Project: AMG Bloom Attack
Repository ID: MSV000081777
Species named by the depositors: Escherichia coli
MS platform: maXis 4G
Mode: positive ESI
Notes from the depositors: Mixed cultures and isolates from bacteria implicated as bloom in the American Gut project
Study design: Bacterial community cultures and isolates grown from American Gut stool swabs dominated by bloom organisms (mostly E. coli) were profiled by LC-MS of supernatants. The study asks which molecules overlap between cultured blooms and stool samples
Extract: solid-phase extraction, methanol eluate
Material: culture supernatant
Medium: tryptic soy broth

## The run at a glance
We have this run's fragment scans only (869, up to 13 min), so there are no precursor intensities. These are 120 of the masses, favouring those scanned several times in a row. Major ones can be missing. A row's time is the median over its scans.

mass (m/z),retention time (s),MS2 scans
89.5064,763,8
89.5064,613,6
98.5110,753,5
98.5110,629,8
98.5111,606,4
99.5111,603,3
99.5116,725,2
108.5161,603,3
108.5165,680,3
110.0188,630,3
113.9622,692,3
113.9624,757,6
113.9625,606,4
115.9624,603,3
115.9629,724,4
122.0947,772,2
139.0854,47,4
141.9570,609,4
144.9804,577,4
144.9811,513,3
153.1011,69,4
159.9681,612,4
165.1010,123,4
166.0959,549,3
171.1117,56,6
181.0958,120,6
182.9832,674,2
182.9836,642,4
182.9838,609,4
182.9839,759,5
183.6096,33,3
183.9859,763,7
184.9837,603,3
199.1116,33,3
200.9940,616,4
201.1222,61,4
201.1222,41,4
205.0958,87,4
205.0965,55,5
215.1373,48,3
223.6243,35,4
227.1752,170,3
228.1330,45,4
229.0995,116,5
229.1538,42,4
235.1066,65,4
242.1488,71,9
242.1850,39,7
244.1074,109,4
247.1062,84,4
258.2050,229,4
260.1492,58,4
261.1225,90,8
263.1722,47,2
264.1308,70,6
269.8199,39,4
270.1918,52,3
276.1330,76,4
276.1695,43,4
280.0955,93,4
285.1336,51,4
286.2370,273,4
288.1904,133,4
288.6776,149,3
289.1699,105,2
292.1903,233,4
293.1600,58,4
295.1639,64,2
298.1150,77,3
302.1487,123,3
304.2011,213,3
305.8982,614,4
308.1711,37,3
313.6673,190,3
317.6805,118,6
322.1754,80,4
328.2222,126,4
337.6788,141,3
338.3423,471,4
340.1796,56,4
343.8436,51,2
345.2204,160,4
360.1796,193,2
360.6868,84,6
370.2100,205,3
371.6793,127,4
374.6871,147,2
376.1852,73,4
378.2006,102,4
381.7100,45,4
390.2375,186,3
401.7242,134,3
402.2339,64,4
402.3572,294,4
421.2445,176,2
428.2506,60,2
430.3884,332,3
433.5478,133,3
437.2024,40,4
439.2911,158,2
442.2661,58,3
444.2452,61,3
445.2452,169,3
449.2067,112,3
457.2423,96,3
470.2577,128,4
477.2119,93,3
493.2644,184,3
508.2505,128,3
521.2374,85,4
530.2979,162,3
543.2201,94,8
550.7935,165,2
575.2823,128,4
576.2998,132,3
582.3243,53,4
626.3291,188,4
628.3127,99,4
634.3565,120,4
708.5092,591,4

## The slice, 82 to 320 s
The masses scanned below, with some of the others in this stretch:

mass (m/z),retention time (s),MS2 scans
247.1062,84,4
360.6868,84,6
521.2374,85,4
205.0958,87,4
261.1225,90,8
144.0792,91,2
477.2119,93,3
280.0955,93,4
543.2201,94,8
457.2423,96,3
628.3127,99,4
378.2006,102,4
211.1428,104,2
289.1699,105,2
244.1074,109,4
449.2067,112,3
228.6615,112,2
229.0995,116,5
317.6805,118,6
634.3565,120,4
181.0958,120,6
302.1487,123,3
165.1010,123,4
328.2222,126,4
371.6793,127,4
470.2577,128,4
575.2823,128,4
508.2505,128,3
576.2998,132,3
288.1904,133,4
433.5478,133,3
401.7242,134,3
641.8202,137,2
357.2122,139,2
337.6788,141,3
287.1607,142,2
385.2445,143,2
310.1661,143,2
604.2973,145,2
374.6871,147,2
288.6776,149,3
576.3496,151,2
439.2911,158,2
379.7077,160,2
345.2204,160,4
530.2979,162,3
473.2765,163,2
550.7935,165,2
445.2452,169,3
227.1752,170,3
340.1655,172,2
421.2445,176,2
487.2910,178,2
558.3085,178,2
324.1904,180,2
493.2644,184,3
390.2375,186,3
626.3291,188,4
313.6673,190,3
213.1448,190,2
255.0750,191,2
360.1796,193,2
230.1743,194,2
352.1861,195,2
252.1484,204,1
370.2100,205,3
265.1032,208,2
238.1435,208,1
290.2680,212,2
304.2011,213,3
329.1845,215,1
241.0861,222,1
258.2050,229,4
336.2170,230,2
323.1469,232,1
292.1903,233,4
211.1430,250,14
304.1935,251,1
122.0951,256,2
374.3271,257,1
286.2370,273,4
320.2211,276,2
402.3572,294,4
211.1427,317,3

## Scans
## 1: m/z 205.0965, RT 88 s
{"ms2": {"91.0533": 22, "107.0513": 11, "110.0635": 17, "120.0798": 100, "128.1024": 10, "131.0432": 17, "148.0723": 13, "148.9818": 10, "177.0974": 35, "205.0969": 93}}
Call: Likely formula C11H12N2O2 ([M+H]+, ion C11H13N2O2+). This scan alone may not settle the call.
Candidates for C11H12N2O2 [M+H]+, with the chance of each:
- O=C1CNC(=O)C(Cc2ccccc2)N1: 38%
- 5-benzyl-1,3-diazinane-4,6-dione, O=C1NCNC(=O)C1Cc1ccccc1: 3%
- not listed: 59%
Annotated peaks:
- 91.0533 = C7H7+ (loss of C4H6N2O2)
- 120.0798 = C8H10N+ (loss of C3H3NO2)
- 205.0969 = C11H13N2O2+ (precursor)

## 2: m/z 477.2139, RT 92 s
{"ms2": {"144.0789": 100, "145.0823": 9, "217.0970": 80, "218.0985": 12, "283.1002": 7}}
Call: Best ion formula, uncertain: C26H29N4O5+.
Annotated peaks:
- 144.0789 = C10H10N+
- 217.0970 = C12H13N2O2+
- 283.1002 = C11H15N4O5+ (loss of C15H14)

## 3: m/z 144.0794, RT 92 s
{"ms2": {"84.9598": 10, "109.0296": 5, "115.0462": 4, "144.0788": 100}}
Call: Best ion formula, uncertain: C10H10N+. This scan alone may not settle the call.

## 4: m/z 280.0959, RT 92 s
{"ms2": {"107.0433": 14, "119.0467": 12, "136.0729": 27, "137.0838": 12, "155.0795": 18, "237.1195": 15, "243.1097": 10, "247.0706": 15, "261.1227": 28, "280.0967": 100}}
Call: No annotation.

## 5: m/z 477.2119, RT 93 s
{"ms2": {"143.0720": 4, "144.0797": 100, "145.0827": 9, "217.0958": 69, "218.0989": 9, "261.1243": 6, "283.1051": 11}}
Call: Best ion formula, uncertain: C26H29N4O5+.
Annotated peaks:
- 144.0797 = C10H10N+
- 217.0958 = C12H13N2O2+

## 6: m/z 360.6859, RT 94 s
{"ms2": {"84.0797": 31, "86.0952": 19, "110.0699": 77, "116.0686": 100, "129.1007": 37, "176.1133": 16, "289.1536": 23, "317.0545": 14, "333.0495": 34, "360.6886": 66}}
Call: Low-mass fragments fit 86.0952 C5H12N+, 84.0797 C5H10N+. Possible markers: 86.0952 (leucine or isoleucine immonium), 84.0797 (lysine or pipecolate immonium).

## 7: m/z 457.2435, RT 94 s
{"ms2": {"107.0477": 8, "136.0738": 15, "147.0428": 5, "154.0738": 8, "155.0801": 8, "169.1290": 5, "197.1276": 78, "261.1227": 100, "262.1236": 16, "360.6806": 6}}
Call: [M+H]+ of C24H32N4O5; a weak lead is Mabetailiamide, CC(C)C1NC(=O)C2CCCN2C(=O)C(Cc2ccc(O)cc2)NC(=O)C2CCCN2C1=O or something close to it. Likely class: Carboxylic acids and derivatives.
Annotated peaks:
- 147.0428 = C9H7O2+
- 155.0801 = C7H11N2O2+
- 197.1276 = C10H17N2O2+
- 261.1227 = C14H17N2O3+ (loss of C10H16N2O2)

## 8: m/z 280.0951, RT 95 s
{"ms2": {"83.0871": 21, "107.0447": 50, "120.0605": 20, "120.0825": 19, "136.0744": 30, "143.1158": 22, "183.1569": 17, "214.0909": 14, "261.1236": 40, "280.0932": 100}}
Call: No confident match or formula.

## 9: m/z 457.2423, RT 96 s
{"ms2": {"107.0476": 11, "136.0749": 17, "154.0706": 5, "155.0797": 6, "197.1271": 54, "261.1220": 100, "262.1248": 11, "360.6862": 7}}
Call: [M+H]+ of C24H32N4O5; a weak lead is Mabetailiamide, CC(C)C1NC(=O)C2CCCN2C(=O)C(Cc2ccc(O)cc2)NC(=O)C2CCCN2C1=O or something close to it.
Annotated peaks:
- 136.0749 = C8H10NO+
- 154.0706 = C4H12NO5+
- 155.0797 = C7H11N2O2+
- 197.1271 = C10H17N2O2+
- 261.1220 = C14H17N2O3+ (loss of C10H16N2O2)

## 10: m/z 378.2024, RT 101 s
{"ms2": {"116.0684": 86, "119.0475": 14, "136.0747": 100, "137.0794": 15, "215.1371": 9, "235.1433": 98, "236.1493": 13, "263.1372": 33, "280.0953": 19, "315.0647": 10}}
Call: [M+H]+ of C19H27N3O5; a weak lead is Tyr-Val-Pro, CC(C)C(NC(=O)C(N)Cc1ccc(O)cc1)C(=O)N1CCCC1C(=O)O or something close to it. Likely class: Carboxylic acids and derivatives.
Annotated peaks:
- 136.0747 = C8H10NO+
- 215.1371 = C10H19N2O3+ (loss of C9H9NO2)
- 235.1433 = C13H19N2O2+ (loss of C6H9NO3)
- 263.1372 = C14H19N2O3+ (loss of C5H9NO2)

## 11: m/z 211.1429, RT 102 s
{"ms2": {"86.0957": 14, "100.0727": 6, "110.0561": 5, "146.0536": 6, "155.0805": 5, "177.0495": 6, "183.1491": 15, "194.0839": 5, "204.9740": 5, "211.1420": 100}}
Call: Ion formula C11H19N2O2+; adduct and structure open. This scan alone may not settle the call.

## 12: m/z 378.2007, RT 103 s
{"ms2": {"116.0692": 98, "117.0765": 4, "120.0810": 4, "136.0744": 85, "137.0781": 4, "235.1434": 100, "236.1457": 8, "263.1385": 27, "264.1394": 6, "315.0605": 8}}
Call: [M+H]+ of C19H27N3O5; a weak lead is Tyr-Val-Pro, CC(C)C(NC(=O)C(N)Cc1ccc(O)cc1)C(=O)N1CCCC1C(=O)O or something close to it.
Annotated peaks:
- 116.0692 = C5H10NO2+
- 120.0810 = C8H10N+
- 136.0744 = C8H10NO+
- 235.1434 = C13H19N2O2+ (loss of C6H9NO3)
- 263.1385 = C14H19N2O3+ (loss of C5H9NO2)

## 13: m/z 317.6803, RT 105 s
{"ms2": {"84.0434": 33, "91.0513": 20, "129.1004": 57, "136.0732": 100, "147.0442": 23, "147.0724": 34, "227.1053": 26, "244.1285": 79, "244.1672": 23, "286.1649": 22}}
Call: No confident match or formula.

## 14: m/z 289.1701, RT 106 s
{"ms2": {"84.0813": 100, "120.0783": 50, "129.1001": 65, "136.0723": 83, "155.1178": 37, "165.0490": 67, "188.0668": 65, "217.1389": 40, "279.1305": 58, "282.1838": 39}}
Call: Low-mass fragments fit 84.0813 C5H10N+. Possible markers: 84.0813 (lysine or pipecolate immonium).

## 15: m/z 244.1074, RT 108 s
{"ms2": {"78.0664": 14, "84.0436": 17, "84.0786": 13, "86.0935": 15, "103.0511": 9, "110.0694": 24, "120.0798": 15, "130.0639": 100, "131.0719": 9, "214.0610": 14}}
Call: Best ion formula, uncertain: C13H14N3O2+. This scan alone may not settle the call.
Annotated peaks:
- 84.0436 = C4H6NO+ (loss of C9H8N2O)
- 103.0511 = C3H7N2O2+ (loss of C10H7N)
- 110.0694 = C5H8N3+ (loss of C8H6O2)
- 120.0798 = C8H10N+ (loss of C5H4N2O2)
- 130.0639 = C9H8N+ (loss of C4H6N2O2)
- 214.0610 = C11H8N3O2+ (loss of C2H6)

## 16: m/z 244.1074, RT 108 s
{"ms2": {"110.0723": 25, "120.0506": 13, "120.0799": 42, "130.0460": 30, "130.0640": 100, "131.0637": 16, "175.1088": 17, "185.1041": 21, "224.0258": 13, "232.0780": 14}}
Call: Best ion formula, uncertain: C13H14N3O2+. This scan alone may not settle the call.
Annotated peaks:
- 120.0799 = C8H10N+ (loss of C5H4N2O2)
- 130.0640 = C9H8N+ (loss of C4H6N2O2)

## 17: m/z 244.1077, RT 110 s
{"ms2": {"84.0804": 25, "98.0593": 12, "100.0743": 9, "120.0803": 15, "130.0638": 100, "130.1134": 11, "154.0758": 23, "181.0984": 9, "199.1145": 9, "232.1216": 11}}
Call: Best ion formula, uncertain: C13H14N3O2+.
Annotated peaks:
- 84.0804 = C5H10N+ (loss of C8H4N2O2)
- 98.0593 = C5H8NO+ (loss of C8H6N2O)
- 100.0743 = C5H10NO+ (loss of C8H4N2O)
- 120.0803 = C8H10N+ (loss of C5H4N2O2)
- 130.0638 = C9H8N+ (loss of C4H6N2O2)

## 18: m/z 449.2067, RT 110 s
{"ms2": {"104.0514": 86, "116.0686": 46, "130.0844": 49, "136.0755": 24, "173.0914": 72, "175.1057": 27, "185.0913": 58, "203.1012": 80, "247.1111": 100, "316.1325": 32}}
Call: Likely formula C18H32N4O7S ([M+H]+, ion C18H33N4O7S+). This scan alone may not settle the call.
Candidates for C18H32N4O7S [M+H]+, with the chance of each:
- CSCCC(NC(=O)C(NC(=O)C(N)C(C)O)C(C)O)C(=O)N1CCCC1C(=O)O: 21%
- not listed: 79%
Annotated peaks:
- 104.0514 = C4H10NS+
- 136.0755 = C8H10NO+
- 173.0914 = C7H13N2O3+
- 175.1057 = C7H15N2O3+
- 185.0913 = C8H13N2O3+
- 203.1012 = C8H15N2O4+
- 247.1111 = C10H19N2O3S+
- 316.1325 = C13H22N3O4S+ (loss of C5H11NO3)

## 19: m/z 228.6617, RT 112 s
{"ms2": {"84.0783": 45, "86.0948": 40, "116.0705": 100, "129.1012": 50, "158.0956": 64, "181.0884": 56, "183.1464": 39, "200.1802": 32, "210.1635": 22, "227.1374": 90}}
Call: Unknown.

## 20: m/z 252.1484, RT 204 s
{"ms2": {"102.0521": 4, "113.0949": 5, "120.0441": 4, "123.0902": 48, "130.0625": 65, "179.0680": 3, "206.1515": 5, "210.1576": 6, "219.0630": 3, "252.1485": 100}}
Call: Ion formula C16H18N3+; adduct and structure open. This scan alone may not settle the call.

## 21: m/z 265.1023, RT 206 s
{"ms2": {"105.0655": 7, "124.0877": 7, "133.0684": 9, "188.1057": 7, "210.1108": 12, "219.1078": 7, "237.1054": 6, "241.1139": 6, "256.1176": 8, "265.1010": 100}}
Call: Best ion formula, uncertain: C12H18NaO5+. This ion alone may not settle the call.

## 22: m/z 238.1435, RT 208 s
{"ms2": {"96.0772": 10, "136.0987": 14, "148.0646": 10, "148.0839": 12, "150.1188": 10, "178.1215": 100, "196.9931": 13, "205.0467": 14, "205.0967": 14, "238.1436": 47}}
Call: Likely formula C13H19NO3 ([M+H]+, ion C13H20NO3+). This scan alone may not settle the call.
Annotated peaks:
- 178.1215 = C11H16NO+ (loss of C2H4O2)
- 238.1436 = C13H20NO3+ (precursor)

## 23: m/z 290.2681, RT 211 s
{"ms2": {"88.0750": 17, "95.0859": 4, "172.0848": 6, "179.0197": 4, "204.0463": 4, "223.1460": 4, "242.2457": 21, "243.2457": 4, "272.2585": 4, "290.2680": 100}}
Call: Best ion formula, uncertain: C16H36NO3+.

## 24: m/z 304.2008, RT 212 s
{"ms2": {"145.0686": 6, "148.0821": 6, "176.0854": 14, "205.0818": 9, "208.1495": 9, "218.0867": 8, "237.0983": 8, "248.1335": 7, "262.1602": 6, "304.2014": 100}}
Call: Best ion formula, uncertain: C17H26N3O2+. This scan alone may not settle the call.

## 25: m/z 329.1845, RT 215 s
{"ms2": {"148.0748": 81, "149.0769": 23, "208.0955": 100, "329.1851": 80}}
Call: Best ion formula, uncertain: C19H25N2O3+.
Annotated peaks:
- 148.0748 = C9H10NO+ (loss of C10H15NO2)
- 208.0955 = C11H14NO3+ (loss of C8H11N)
- 329.1851 = C19H25N2O3+ (precursor)

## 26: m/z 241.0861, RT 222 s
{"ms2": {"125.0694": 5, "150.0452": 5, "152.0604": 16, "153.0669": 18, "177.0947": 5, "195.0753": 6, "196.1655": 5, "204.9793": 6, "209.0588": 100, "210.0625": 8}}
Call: Likely formula C15H12O3 ([M+H]+, ion C15H13O3+). This scan alone may not settle the call.
Candidates for C15H12O3 [M+H]+, with the chance of each:
- Methyl 2-benzoylbenzoate, COC(=O)c1ccccc1C(=O)c1ccccc1: 31%
- methyl 2H-benzo[f]isochromene-7-carboxylate, COC(=O)c1cccc2c3c(ccc12)=COCC=3: 7%
- not listed: 62%
Annotated peaks:
- 209.0588 = C14H9O2+ (loss of CH4O)

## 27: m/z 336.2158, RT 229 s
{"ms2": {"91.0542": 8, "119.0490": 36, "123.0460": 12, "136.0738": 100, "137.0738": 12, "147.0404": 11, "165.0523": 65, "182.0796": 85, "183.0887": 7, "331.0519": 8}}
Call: [M+H]+ of C19H29NO4; probably C10:0 N-Acyl Tyrosine, CCCCCCCCCC(=O)NC(Cc1ccc(O)cc1)C(=O)O or a near isomer. This scan alone may not settle the call.
Candidates for C19H29NO4 [M+H]+, with the chance of each:
- C10:0 N-Acyl Tyrosine, CCCCCCCCCC(=O)NC(Cc1ccc(O)cc1)C(=O)O: 35%
- not listed: 65%
Annotated peaks:
- 91.0542 = C7H7+
- 119.0490 = C8H7O+
- 136.0738 = C8H10NO+
- 182.0796 = C9H12NO3+ (loss of C10H18O)

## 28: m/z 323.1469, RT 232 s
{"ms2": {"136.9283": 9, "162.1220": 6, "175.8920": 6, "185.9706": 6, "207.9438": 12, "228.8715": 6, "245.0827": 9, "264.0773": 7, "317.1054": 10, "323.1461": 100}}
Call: Best ion formula, uncertain: C15H24NaO6+. This ion alone may not settle the call.

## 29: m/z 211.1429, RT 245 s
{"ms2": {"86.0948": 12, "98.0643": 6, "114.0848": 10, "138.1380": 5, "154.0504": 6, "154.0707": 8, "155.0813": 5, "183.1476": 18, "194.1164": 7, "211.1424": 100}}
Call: Best ion formula, uncertain: C11H19N2O2+.

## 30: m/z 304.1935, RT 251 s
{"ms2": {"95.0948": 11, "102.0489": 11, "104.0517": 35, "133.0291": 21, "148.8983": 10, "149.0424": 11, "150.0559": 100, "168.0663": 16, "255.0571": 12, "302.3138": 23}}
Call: Best ion formula, uncertain: C15H30NO3S+.

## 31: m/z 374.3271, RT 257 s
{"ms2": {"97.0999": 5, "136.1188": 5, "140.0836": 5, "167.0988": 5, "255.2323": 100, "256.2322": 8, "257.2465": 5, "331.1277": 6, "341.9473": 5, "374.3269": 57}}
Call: [M]+ of C21H44NO4; a weak lead is bis(2-hydroxyethyl)-methyl-(2-tetradecanoyloxyethyl)azanium, CCCCCCCCCCCCCC(=O)OCC[N+](C)(CCO)CCO or something close to it. This scan alone may not settle the call.
Annotated peaks:
- 97.0999 = C7H13+
- 255.2323 = C16H31O2+ (loss of C5H13NO2)
- 257.2465 = C16H33O2+ (loss of C5H11NO2)
- 374.3269 = C21H44NO4+ (precursor)

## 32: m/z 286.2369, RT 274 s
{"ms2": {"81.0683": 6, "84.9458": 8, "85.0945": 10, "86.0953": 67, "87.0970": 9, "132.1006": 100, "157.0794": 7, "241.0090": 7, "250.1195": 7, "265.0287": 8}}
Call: [M+H]+ of C16H31NO3; a weak lead is Leu-C10:0, CCCCCCCCCC(=O)NC(CC(C)C)C(=O)O or something close to it. Likely class: Carboxylic acids and derivatives.
Candidates for C16H31NO3 [M+H]+, with the chance of each:
- Leu-C10:0, CCCCCCCCCC(=O)NC(CC(C)C)C(=O)O: 43%
- 2-(decanoylamino)hexanoic acid, CCCCCCCCCC(=O)NC(CCCC)C(=O)O: 12%
- 2-(decanoylamino)-3-methylpentanoic acid, CCCCCCCCCC(=O)NC(C(=O)O)C(C)CC (in silico): 4%
- not listed: 41%
Annotated peaks:
- 81.0683 = C6H9+
- 86.0953 = C5H12N+
- 132.1006 = C6H14NO2+ (loss of C10H18O)

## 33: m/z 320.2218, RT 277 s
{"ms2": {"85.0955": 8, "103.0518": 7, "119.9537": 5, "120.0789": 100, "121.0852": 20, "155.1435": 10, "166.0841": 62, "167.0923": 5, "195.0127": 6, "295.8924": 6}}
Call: [M+H]+ of C19H29NO3; a weak lead is Phe-C10:0, CCCCCCCCCC(=O)NC(Cc1ccccc1)C(=O)O or something close to it. This scan alone may not settle the call.
Candidates for C19H29NO3 [M+H]+, with the chance of each:
- Phe-C10:0, CCCCCCCCCC(=O)NC(Cc1ccccc1)C(=O)O: 19%
- 2-(3,7-dimethyloctanoylamino)-3-phenylpropanoic acid, CC(C)CCCC(C)CC(=O)NC(Cc1ccccc1)C(=O)O: 10%
- not listed: 71%
Annotated peaks:
- 120.0789 = C8H10N+
- 155.1435 = C10H19O+ (loss of C9H11NO2)
- 166.0841 = C9H12NO2+ (loss of C10H18O)

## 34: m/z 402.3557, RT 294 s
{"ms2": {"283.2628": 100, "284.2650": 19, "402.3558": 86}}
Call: [M]+ of C23H48NO4; probably 2-hexadecanoyloxyethyl-bis(2-hydroxyethyl)-methylazanium, CCCCCCCCCCCCCCCC(=O)OCC[N+](C)(CCO)CCO or a near isomer.
Annotated peaks:
- 283.2628 = C18H35O2+ (loss of C5H13NO2)
- 402.3558 = C23H48NO4+ (precursor)

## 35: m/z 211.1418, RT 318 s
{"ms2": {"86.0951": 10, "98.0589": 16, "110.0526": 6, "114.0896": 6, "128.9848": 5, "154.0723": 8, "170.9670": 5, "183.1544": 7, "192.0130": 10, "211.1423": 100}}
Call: Ion formula C11H19N2O2+; adduct and structure open. This scan alone may not settle the call.

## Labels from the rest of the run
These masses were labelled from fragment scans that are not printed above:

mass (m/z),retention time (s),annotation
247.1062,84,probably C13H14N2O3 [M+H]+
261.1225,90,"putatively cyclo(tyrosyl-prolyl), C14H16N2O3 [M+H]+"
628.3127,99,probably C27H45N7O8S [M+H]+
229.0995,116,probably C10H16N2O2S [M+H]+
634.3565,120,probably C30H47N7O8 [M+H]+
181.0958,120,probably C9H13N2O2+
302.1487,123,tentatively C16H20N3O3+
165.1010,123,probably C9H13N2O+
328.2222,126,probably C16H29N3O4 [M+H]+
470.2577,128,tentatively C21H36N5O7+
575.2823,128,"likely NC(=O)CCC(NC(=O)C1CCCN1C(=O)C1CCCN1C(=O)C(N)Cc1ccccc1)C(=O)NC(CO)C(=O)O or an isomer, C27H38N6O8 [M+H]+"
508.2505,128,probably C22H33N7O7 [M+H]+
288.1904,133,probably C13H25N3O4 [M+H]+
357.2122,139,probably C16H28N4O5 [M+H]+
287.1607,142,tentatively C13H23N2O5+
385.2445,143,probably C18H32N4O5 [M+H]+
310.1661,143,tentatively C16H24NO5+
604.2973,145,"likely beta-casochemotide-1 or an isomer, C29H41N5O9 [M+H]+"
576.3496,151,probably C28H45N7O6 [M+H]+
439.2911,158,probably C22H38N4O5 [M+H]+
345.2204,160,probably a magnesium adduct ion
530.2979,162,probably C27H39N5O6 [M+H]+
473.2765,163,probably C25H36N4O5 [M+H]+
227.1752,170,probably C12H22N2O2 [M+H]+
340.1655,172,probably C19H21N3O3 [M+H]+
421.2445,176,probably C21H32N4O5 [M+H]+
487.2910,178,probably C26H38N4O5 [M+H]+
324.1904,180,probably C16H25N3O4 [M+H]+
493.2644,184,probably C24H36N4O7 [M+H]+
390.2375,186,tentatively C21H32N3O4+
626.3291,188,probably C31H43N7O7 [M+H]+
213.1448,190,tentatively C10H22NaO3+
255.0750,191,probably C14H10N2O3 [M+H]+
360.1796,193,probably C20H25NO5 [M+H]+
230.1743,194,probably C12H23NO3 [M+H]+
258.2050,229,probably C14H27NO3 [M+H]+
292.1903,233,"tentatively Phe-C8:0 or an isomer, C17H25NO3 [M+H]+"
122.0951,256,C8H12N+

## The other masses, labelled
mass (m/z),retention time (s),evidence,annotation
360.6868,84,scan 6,unassigned
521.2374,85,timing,probably [2M+H]+ of the molecule that gives 261.1225 (putatively cyclo(tyrosyl-prolyl))
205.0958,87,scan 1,probably C11H12N2O2 [M+H]+
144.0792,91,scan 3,tentatively C10H10N+
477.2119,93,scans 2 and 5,tentatively C26H29N4O5+
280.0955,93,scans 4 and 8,unassigned
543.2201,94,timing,probably [2M+Na]+ of the molecule that gives 261.1225 (putatively cyclo(tyrosyl-prolyl))
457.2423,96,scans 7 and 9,"tentatively Mabetailiamide or an isomer, C24H32N4O5 [M+H]+"
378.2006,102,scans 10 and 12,"tentatively Tyr-Val-Pro or an isomer, C19H27N3O5 [M+H]+"
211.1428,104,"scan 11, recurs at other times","probably C11H19N2O2+ (perhaps background, or a peak's tail)"
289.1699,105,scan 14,unassigned
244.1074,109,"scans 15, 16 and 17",tentatively C13H14N3O2+
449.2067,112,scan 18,probably C18H32N4O7S [M+H]+
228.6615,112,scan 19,unassigned
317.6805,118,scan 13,unassigned
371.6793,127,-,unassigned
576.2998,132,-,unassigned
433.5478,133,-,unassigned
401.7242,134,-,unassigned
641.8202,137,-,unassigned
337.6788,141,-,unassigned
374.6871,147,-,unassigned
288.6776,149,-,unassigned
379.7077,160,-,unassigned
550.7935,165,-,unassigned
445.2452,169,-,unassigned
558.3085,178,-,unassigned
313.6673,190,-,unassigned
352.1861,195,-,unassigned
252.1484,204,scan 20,probably C16H18N3+
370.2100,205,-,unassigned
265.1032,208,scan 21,tentatively C12H18NaO5+
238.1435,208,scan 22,probably C13H19NO3 [M+H]+
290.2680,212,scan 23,tentatively C16H36NO3+
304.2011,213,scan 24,tentatively C17H26N3O2+
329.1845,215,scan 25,tentatively C19H25N2O3+
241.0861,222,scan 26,probably C15H12O3 [M+H]+
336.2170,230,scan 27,"likely C10:0 N-Acyl Tyrosine or an isomer, C19H29NO4 [M+H]+"
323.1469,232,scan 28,tentatively C15H24NaO6+
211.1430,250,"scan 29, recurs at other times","tentatively C11H19N2O2+ (perhaps background, or a peak's tail)"
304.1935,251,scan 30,tentatively C15H30NO3S+
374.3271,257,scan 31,"tentatively bis(2-hydroxyethyl)-methyl-(2-tetradecanoyloxyethyl)azanium or an isomer, C21H44NO4 [M]+, usually a lab contaminant"
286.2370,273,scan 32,"tentatively Leu-C10:0 or an isomer, C16H31NO3 [M+H]+"
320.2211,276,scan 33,"tentatively Phe-C10:0 or an isomer, C19H29NO3 [M+H]+"
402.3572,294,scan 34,"likely 2-hexadecanoyloxyethyl-bis(2-hydroxyethyl)-methylazanium or an isomer, C23H48NO4 [M]+, usually a lab contaminant"
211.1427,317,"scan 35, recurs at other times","probably C11H19N2O2+ (perhaps background, or a peak's tail)"

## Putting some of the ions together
- At 90 s, 3 masses probably come from one molecule, putatively cyclo(tyrosyl-prolyl) (C14H16N2O3): 261.1225 [M+H]+, 521.2374 [2M+H]+ and 543.2201 [2M+Na]+.